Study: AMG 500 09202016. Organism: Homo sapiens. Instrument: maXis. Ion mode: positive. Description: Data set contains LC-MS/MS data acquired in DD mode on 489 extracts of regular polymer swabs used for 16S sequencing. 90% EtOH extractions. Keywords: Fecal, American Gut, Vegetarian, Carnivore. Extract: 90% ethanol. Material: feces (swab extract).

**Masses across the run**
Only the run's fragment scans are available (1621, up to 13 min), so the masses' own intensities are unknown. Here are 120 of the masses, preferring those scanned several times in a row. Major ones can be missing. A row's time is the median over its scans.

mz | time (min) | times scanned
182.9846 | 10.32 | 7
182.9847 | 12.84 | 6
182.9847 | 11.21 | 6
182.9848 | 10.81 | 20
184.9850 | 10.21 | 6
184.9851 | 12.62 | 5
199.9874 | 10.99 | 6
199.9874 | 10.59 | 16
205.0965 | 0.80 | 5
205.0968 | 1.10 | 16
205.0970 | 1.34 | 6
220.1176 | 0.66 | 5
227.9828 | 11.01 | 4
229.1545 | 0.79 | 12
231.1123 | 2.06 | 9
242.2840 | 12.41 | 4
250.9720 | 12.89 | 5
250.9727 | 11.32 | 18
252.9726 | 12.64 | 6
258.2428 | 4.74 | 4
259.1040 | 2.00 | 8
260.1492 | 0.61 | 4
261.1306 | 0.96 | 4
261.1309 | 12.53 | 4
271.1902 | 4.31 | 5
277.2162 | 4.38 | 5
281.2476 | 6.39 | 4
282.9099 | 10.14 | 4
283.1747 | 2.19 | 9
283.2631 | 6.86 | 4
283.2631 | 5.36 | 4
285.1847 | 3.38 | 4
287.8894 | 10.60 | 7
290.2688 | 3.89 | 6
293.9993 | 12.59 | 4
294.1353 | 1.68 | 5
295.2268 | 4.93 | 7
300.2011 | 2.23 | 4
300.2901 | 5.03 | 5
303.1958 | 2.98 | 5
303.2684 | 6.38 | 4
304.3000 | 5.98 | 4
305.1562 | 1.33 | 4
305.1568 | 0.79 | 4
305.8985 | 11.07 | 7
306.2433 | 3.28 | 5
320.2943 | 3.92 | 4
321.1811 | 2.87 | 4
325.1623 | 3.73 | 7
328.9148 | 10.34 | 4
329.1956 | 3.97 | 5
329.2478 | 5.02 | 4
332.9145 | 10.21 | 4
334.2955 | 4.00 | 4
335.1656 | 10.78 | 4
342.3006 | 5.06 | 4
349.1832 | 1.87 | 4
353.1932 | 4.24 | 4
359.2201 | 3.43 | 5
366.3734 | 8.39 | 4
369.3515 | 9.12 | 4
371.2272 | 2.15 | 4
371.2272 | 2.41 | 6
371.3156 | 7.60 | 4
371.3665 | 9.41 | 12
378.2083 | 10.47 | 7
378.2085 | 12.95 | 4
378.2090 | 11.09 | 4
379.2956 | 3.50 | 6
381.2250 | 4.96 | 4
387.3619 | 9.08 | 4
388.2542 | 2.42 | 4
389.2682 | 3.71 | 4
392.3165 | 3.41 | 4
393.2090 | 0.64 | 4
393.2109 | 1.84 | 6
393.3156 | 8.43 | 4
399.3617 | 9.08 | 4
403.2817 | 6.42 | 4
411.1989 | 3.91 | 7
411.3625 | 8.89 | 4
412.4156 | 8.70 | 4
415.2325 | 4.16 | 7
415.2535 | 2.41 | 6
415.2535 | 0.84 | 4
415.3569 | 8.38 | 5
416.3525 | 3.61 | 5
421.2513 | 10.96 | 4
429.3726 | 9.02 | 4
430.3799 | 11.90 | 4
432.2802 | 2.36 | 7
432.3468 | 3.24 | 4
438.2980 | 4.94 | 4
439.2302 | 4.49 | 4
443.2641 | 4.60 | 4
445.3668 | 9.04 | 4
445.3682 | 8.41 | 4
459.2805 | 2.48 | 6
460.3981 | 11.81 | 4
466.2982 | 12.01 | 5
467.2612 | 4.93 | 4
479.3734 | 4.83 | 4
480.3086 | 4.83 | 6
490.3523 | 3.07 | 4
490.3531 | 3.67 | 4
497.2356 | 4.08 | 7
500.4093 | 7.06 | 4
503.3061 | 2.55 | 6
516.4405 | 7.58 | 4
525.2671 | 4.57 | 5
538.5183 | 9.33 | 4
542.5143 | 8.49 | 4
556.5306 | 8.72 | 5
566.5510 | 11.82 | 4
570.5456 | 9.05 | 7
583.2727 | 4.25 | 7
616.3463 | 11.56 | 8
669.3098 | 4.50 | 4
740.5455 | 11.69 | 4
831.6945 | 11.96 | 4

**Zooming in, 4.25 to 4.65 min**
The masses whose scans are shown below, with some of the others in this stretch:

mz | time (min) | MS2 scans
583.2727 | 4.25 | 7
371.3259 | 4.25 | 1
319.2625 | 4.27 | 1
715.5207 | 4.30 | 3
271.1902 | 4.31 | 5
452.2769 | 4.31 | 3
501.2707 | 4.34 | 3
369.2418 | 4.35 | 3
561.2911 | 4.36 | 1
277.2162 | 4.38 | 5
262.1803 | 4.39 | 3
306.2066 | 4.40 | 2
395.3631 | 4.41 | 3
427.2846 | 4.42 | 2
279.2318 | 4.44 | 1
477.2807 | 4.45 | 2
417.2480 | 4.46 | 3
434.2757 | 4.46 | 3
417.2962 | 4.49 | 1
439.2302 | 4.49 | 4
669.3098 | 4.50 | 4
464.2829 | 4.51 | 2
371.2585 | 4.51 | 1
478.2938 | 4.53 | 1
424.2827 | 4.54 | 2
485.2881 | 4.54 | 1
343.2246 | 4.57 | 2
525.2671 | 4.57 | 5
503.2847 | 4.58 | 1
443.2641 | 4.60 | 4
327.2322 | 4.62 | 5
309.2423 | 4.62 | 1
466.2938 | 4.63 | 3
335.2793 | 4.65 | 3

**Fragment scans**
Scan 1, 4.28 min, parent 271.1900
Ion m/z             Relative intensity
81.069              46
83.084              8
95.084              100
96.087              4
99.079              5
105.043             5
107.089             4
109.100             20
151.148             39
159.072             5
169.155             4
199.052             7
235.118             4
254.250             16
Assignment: Composition C15H27O4+; not identified further. This scan alone may not settle the call.
Peaks:
- 81.069: C6H9+
- 95.084: C7H11+
- 109.100: C8H13+
- 151.148: C11H19+

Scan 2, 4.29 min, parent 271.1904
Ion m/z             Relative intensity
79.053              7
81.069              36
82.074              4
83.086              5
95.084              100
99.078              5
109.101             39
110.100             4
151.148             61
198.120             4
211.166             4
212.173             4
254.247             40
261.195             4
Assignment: C15H27O4+; most likely C15H26O4 as [M+H]+. No structure assigned. This scan alone may not settle the call.
Peaks:
- 81.069: C6H9+
- 95.084: C7H11+
- 109.101: C8H13+

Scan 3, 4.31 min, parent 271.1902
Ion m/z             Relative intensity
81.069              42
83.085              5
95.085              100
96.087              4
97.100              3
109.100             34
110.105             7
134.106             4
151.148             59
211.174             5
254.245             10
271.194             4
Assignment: C15H27O4+; most likely C15H26O4 as [M+H]+. No structure assigned.
Peaks:
- 81.069: C6H9+
- 83.085: C6H11+
- 95.085: C7H11+
- 109.100: C8H13+
- 151.148: C11H19+

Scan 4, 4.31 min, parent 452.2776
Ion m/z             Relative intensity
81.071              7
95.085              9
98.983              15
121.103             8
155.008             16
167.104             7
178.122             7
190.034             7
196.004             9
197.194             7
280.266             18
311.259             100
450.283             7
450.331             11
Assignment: Composition C21H43NO7P+; not identified further.

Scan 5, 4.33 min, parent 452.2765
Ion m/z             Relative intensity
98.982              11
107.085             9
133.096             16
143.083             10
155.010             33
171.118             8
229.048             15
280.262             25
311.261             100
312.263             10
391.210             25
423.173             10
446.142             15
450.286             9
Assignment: Composition C21H43NO7P+; not identified further.

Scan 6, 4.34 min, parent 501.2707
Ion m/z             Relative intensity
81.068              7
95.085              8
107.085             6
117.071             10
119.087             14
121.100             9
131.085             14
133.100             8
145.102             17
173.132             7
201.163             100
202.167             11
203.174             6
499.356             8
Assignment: C25H41O10+; most likely C25H40O10 as [M+H]+. No structure assigned.
Peaks:
- 81.068: C6H9+
- 95.085: C7H11+
- 107.085: C8H11+
- 121.100: C9H13+
- 131.085: C10H11+
- 133.100: C10H13+
- 173.132: C13H17+
- 201.163: C15H21+

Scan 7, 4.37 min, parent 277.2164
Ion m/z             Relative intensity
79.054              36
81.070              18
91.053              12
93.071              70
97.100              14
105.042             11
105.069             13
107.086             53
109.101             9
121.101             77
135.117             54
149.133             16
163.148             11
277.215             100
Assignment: Composition C18H29O2+; not identified further. This scan alone may not settle the call.

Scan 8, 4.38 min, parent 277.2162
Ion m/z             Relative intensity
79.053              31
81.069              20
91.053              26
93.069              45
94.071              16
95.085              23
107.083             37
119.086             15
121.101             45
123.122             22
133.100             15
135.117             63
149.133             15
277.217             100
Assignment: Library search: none. No confident formula. Low-mass fragments fit 133.100 C10H13+, 121.101 C9H13+, 95.085 C7H11+, 93.069 C7H9+, 91.053 C7H7+, 81.069 C6H9+, 79.053 C6H7+. Commonly read as 91.053 (benzyl or tropylium), though other structures fit.

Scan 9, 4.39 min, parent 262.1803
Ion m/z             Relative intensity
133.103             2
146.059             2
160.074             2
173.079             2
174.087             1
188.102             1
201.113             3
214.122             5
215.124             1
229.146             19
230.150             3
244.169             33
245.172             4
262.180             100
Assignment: Composition C16H24NO2+; not identified further. This scan alone may not settle the call.
Peaks:
- 146.059: C9H8NO+
- 160.074: C10H10NO+
- 244.169: C16H22NO+ (loss of H2O)
- 262.180: C16H24NO2+ precursor

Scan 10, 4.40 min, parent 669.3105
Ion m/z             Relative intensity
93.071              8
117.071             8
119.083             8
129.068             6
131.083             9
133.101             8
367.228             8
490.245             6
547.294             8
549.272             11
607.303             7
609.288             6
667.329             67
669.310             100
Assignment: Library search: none. No confident formula. Low-mass fragments fit 133.101 C10H13+.

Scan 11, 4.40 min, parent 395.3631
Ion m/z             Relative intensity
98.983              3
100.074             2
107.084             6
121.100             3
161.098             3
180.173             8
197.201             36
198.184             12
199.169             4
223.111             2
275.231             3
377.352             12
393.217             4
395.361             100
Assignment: Best ion formula, uncertain: C24H47N2O2+.

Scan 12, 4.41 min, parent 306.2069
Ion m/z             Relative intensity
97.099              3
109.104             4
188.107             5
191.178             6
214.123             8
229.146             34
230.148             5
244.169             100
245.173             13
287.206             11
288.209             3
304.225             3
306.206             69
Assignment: C18H28NO3+; most likely C18H27NO3 as [M+H]+. No structure assigned. This scan alone may not settle the call.
Peaks:
- 188.107: C12H14NO+
- 191.178: C14H23+
- 244.169: C16H22NO+ (loss of C2H6O2)
- 306.206: C18H28NO3+ precursor
Structure candidates for C18H27NO3 [M+H]+, most likely first:
- 34% Droxypropine, CCC(=O)C1(c2ccccc2)CCN(CCOCCO)CC1
- 66% none of these

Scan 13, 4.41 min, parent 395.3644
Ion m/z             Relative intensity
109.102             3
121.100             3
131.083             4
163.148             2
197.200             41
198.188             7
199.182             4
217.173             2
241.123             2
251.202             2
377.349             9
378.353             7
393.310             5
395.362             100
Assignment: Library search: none. Ranked ion formulas (unconfirmed): C24H47N2O2+ 0.14. Low-mass fragments fit 163.148 C12H19+, 121.100 C9H13+.

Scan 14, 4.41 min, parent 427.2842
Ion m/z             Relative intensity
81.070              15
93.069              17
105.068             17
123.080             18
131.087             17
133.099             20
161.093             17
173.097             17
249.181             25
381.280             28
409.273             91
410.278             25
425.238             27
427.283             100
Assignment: Best ion formula, uncertain: C27H39O4+.

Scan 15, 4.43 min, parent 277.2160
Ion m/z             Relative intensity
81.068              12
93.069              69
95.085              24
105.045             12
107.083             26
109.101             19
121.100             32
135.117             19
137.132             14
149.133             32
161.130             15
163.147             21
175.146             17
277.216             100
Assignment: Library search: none. No confident formula. Low-mass fragments fit 163.147 C12H19+, 121.100 C9H13+, 109.101 C8H13+, 95.085 C7H11+, 93.069 C7H9+.

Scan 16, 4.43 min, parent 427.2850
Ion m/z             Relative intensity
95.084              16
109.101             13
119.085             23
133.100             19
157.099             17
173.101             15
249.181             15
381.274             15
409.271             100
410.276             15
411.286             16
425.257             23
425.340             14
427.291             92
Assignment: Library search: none. No confident formula. Precursor loses H2O to 409.271. Low-mass fragments fit 133.100 C10H13+, 119.085 C9H11+, 109.101 C8H13+.

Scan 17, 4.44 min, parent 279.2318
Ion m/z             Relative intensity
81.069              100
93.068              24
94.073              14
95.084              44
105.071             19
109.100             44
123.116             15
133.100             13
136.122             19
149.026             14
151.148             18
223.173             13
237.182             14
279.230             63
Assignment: Composition C18H31O2+; not identified further.
Peaks:
- 81.069: C6H9+
- 93.068: C7H9+
- 109.100: C8H13+
- 123.116: C9H15+
- 133.100: C10H13+
- 151.148: C11H19+
- 279.230: C18H31O2+ precursor

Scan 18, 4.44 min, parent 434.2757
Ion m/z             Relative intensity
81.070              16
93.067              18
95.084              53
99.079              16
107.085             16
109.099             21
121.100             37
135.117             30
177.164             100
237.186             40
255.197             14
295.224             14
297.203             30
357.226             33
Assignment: C21H40NO8+; most likely C21H36O8 as [M+NH4]+. No structure assigned. Likely class: Carboxylic acids and derivatives.
Peaks:
- 81.070: C6H9+
- 95.084: C7H11+
- 99.079: C6H11O+
- 107.085: C8H11+
- 121.100: C9H13+
- 135.117: C10H15+
- 255.197: C18H25N+•
- 295.224: C18H31O3+
- 297.203: C17H29O4+
- 357.226: C19H33O6+ (loss of C2H7NO2)
Structure candidates for C21H36O8 [M+NH4]+, most likely first:
- 7% [7-acetyloxy-4,4-bis(3-acetyloxypropyl)heptyl] acetate, CC(=O)OCCCC(CCCOC(C)=O)(CCCOC(C)=O)CCCOC(C)=O
- 5% [(2S,3S,4R)-2,3,4-triacetyloxytridecyl] acetate, CCCCCCCCCC(OC(C)=O)C(OC(C)=O)C(COC(C)=O)OC(C)=O
- 88% none of these

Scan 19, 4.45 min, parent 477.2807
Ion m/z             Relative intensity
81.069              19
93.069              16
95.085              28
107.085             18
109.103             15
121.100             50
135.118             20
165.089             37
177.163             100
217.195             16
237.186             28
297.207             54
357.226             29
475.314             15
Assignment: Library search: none. No confident formula. Low-mass fragments fit 121.100 C9H13+, 107.085 C8H11+, 95.085 C7H11+, 93.069 C7H9+.

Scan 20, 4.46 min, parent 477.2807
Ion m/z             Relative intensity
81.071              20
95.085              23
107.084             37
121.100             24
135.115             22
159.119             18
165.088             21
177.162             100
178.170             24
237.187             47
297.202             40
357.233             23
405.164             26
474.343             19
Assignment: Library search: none. No confident formula. Low-mass fragments fit 121.100 C9H13+, 107.084 C8H11+, 95.085 C7H11+.

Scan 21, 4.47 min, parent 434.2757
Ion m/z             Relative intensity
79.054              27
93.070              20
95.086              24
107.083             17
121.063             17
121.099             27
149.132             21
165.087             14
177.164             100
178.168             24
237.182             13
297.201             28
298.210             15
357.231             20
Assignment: Best ion formula, uncertain: C21H40NO8+.

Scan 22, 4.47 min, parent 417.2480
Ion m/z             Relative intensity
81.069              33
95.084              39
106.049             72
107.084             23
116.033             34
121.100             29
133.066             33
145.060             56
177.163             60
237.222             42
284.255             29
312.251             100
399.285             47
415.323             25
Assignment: Elutes with scan 18, and the two masses fit one molecule, C21H36O8, as [M+NH4]+ there and [M+H]+ here. The ion is then C21H37O8+.

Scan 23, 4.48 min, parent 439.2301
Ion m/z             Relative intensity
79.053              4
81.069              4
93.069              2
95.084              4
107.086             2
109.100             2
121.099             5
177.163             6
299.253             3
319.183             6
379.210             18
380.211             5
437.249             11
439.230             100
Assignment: Comes out with scan 18, and together they fit one molecule, C21H36O8, as [M+NH4]+ there and [M+Na]+ here. The ion is then C21H36NaO8+.
Peaks:
- 79.053: C6H7+
- 81.069: C6H9+
- 93.069: C7H9+
- 95.084: C7H11+
- 109.100: C8H13+
- 177.163: C13H21+
- 379.210: C21H31O6+
- 439.230: C21H36NaO8+ precursor

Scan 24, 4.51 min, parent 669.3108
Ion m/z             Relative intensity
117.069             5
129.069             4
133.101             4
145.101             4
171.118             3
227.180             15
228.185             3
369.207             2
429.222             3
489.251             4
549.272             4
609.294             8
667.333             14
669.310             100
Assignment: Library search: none. No confident formula. Low-mass fragments fit 129.069 C10H9+, 117.069 C9H9+.

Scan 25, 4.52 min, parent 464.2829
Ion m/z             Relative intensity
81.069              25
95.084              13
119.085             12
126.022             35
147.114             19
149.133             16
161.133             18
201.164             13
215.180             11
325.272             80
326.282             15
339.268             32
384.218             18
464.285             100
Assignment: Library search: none. No confident formula. Low-mass fragments fit 119.085 C9H11+, 95.084 C7H11+, 81.069 C6H9+.

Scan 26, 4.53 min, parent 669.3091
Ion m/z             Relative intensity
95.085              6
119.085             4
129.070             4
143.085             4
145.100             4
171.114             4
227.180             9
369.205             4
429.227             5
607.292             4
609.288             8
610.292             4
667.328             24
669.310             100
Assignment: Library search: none. No confident formula. Low-mass fragments fit 145.100 C11H13+, 143.085 C11H11+, 129.070 C10H9+, 119.085 C9H11+, 95.085 C7H11+.

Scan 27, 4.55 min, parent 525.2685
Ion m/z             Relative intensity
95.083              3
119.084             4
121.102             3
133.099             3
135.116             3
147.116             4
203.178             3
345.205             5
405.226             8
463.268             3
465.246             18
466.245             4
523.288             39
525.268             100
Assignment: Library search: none. No confident formula. Precursor loses C2H4O2 to 465.246, C6H12O6 to 345.205. Low-mass fragments fit 147.116 C11H15+, 135.116 C10H15+.

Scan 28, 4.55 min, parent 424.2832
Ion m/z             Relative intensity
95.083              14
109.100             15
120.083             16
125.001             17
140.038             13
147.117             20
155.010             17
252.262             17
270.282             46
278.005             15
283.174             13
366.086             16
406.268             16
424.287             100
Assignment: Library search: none. No confident formula. Low-mass fragments fit 147.117 C11H15+, 109.100 C8H13+.

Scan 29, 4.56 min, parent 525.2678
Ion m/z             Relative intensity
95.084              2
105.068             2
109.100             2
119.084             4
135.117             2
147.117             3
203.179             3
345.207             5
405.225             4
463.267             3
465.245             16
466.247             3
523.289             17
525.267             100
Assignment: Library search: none. No confident formula. Precursor loses C2H4O2 to 465.245. Low-mass fragments fit 119.084 C9H11+, 109.100 C8H13+.

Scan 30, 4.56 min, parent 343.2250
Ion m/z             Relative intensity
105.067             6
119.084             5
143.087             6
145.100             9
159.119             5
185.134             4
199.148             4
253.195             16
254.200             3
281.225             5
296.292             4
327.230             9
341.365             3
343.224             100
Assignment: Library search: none. No confident formula. Low-mass fragments fit 145.100 C11H13+.

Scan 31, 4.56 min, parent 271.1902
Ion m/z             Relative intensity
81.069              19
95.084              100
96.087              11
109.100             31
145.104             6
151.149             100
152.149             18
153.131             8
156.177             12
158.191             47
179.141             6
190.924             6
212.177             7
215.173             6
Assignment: Best ion formula, uncertain: C15H27O4+.

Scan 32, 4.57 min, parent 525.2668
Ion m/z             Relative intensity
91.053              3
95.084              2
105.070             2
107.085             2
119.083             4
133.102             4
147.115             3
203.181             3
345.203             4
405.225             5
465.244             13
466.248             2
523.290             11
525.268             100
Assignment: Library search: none. No confident formula. Precursor loses C2H4O2 to 465.244, C6H12O6 to 345.203. Low-mass fragments fit 107.085 C8H11+, 105.070 C8H9+, 95.084 C7H11+.

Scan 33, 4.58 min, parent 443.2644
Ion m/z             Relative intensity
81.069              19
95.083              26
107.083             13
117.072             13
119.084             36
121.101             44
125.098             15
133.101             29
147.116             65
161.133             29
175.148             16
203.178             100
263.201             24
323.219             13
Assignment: Best ion formula, uncertain: C23H39O8+. This scan alone may not settle the call.
Peaks:
- 81.069: C6H9+
- 119.084: C9H11+
- 121.101: C9H13+
- 133.101: C10H13+
- 147.116: C11H15+
- 175.148: C13H19+
- 203.178: C15H23+
- 323.219: C19H31O4+

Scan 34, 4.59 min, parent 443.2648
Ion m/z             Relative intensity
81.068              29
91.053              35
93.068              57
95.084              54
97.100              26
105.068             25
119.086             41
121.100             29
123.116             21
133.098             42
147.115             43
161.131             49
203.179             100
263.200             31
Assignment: Best ion formula, uncertain: C23H39O8+. This scan alone may not settle the call.

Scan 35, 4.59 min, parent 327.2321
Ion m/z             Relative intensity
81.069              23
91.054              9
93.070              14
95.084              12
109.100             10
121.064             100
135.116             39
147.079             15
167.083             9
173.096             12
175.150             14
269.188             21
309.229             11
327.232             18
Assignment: C22H31O2+; most likely C22H30O2 as [M+H]+. No structure assigned. Likely class: Steroids and steroid derivatives.
Peaks:
- 81.069: C6H9+
- 91.054: C7H7+
- 95.084: C7H11+
- 109.100: C8H13+
- 121.064: C8H9O+
- 135.116: C10H15+
- 147.079: C10H11O+
- 173.096: C12H13O+
- 269.188: C19H25O+ (loss of C3H6O)
- 327.232: C22H31O2+ precursor
Structure candidates for C22H30O2 [M+H]+, most likely first:
- 26% CC(C=O)C1CCC2C3CCC4=CC(=O)C=CC4(C)C3CCC12C
- 3% C=CCOC1CCC2C3CCc4cc(OC)ccc4C3CCC12C
- 71% none of these

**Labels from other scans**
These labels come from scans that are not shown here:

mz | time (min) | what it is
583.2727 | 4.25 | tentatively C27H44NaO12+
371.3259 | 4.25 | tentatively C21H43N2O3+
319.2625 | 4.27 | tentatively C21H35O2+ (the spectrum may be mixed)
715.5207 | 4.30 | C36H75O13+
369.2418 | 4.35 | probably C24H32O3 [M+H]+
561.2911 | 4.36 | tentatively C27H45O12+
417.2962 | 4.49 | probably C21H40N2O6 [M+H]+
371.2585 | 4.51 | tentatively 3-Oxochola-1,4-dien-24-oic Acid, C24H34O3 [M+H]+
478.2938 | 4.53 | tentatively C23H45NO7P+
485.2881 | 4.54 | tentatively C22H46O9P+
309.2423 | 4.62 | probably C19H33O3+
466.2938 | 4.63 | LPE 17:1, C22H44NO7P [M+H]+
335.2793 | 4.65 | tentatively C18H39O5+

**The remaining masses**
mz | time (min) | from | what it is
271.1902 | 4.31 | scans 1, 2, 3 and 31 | probably C15H26O4 [M+H]+
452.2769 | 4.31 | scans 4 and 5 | probably C21H43NO7P+
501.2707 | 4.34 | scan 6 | probably C25H40O10 [M+H]+
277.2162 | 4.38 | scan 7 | probably C18H29O2+
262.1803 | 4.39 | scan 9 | probably C16H24NO2+
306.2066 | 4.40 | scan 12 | probably C18H27NO3 [M+H]+
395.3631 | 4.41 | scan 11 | tentatively C24H47N2O2+
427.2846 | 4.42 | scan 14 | tentatively C27H39O4+
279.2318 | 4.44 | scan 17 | C18H31O2+
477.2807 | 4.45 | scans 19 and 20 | not assigned
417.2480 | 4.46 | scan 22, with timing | probably [M+H]+ of the molecule that gives 434.2757 (C21H36O8)
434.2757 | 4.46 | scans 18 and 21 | probably C21H36O8 [M+NH4]+
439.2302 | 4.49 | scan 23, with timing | probably [M+Na]+ of the molecule that gives 434.2757 (C21H36O8)
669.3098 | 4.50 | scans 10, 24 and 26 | not assigned
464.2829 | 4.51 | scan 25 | not assigned
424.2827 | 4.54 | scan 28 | not assigned
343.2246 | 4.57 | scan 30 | not assigned
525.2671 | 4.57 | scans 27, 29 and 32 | not assigned
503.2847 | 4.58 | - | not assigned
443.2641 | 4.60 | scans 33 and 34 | tentatively C23H39O8+
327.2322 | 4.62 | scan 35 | probably C22H30O2 [M+H]+

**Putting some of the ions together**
- At 4.46 min, 3 masses probably come from one molecule, C21H36O8: 434.2757 [M+NH4]+, 417.2480 [M+H]+ and 439.2302 [M+Na]+.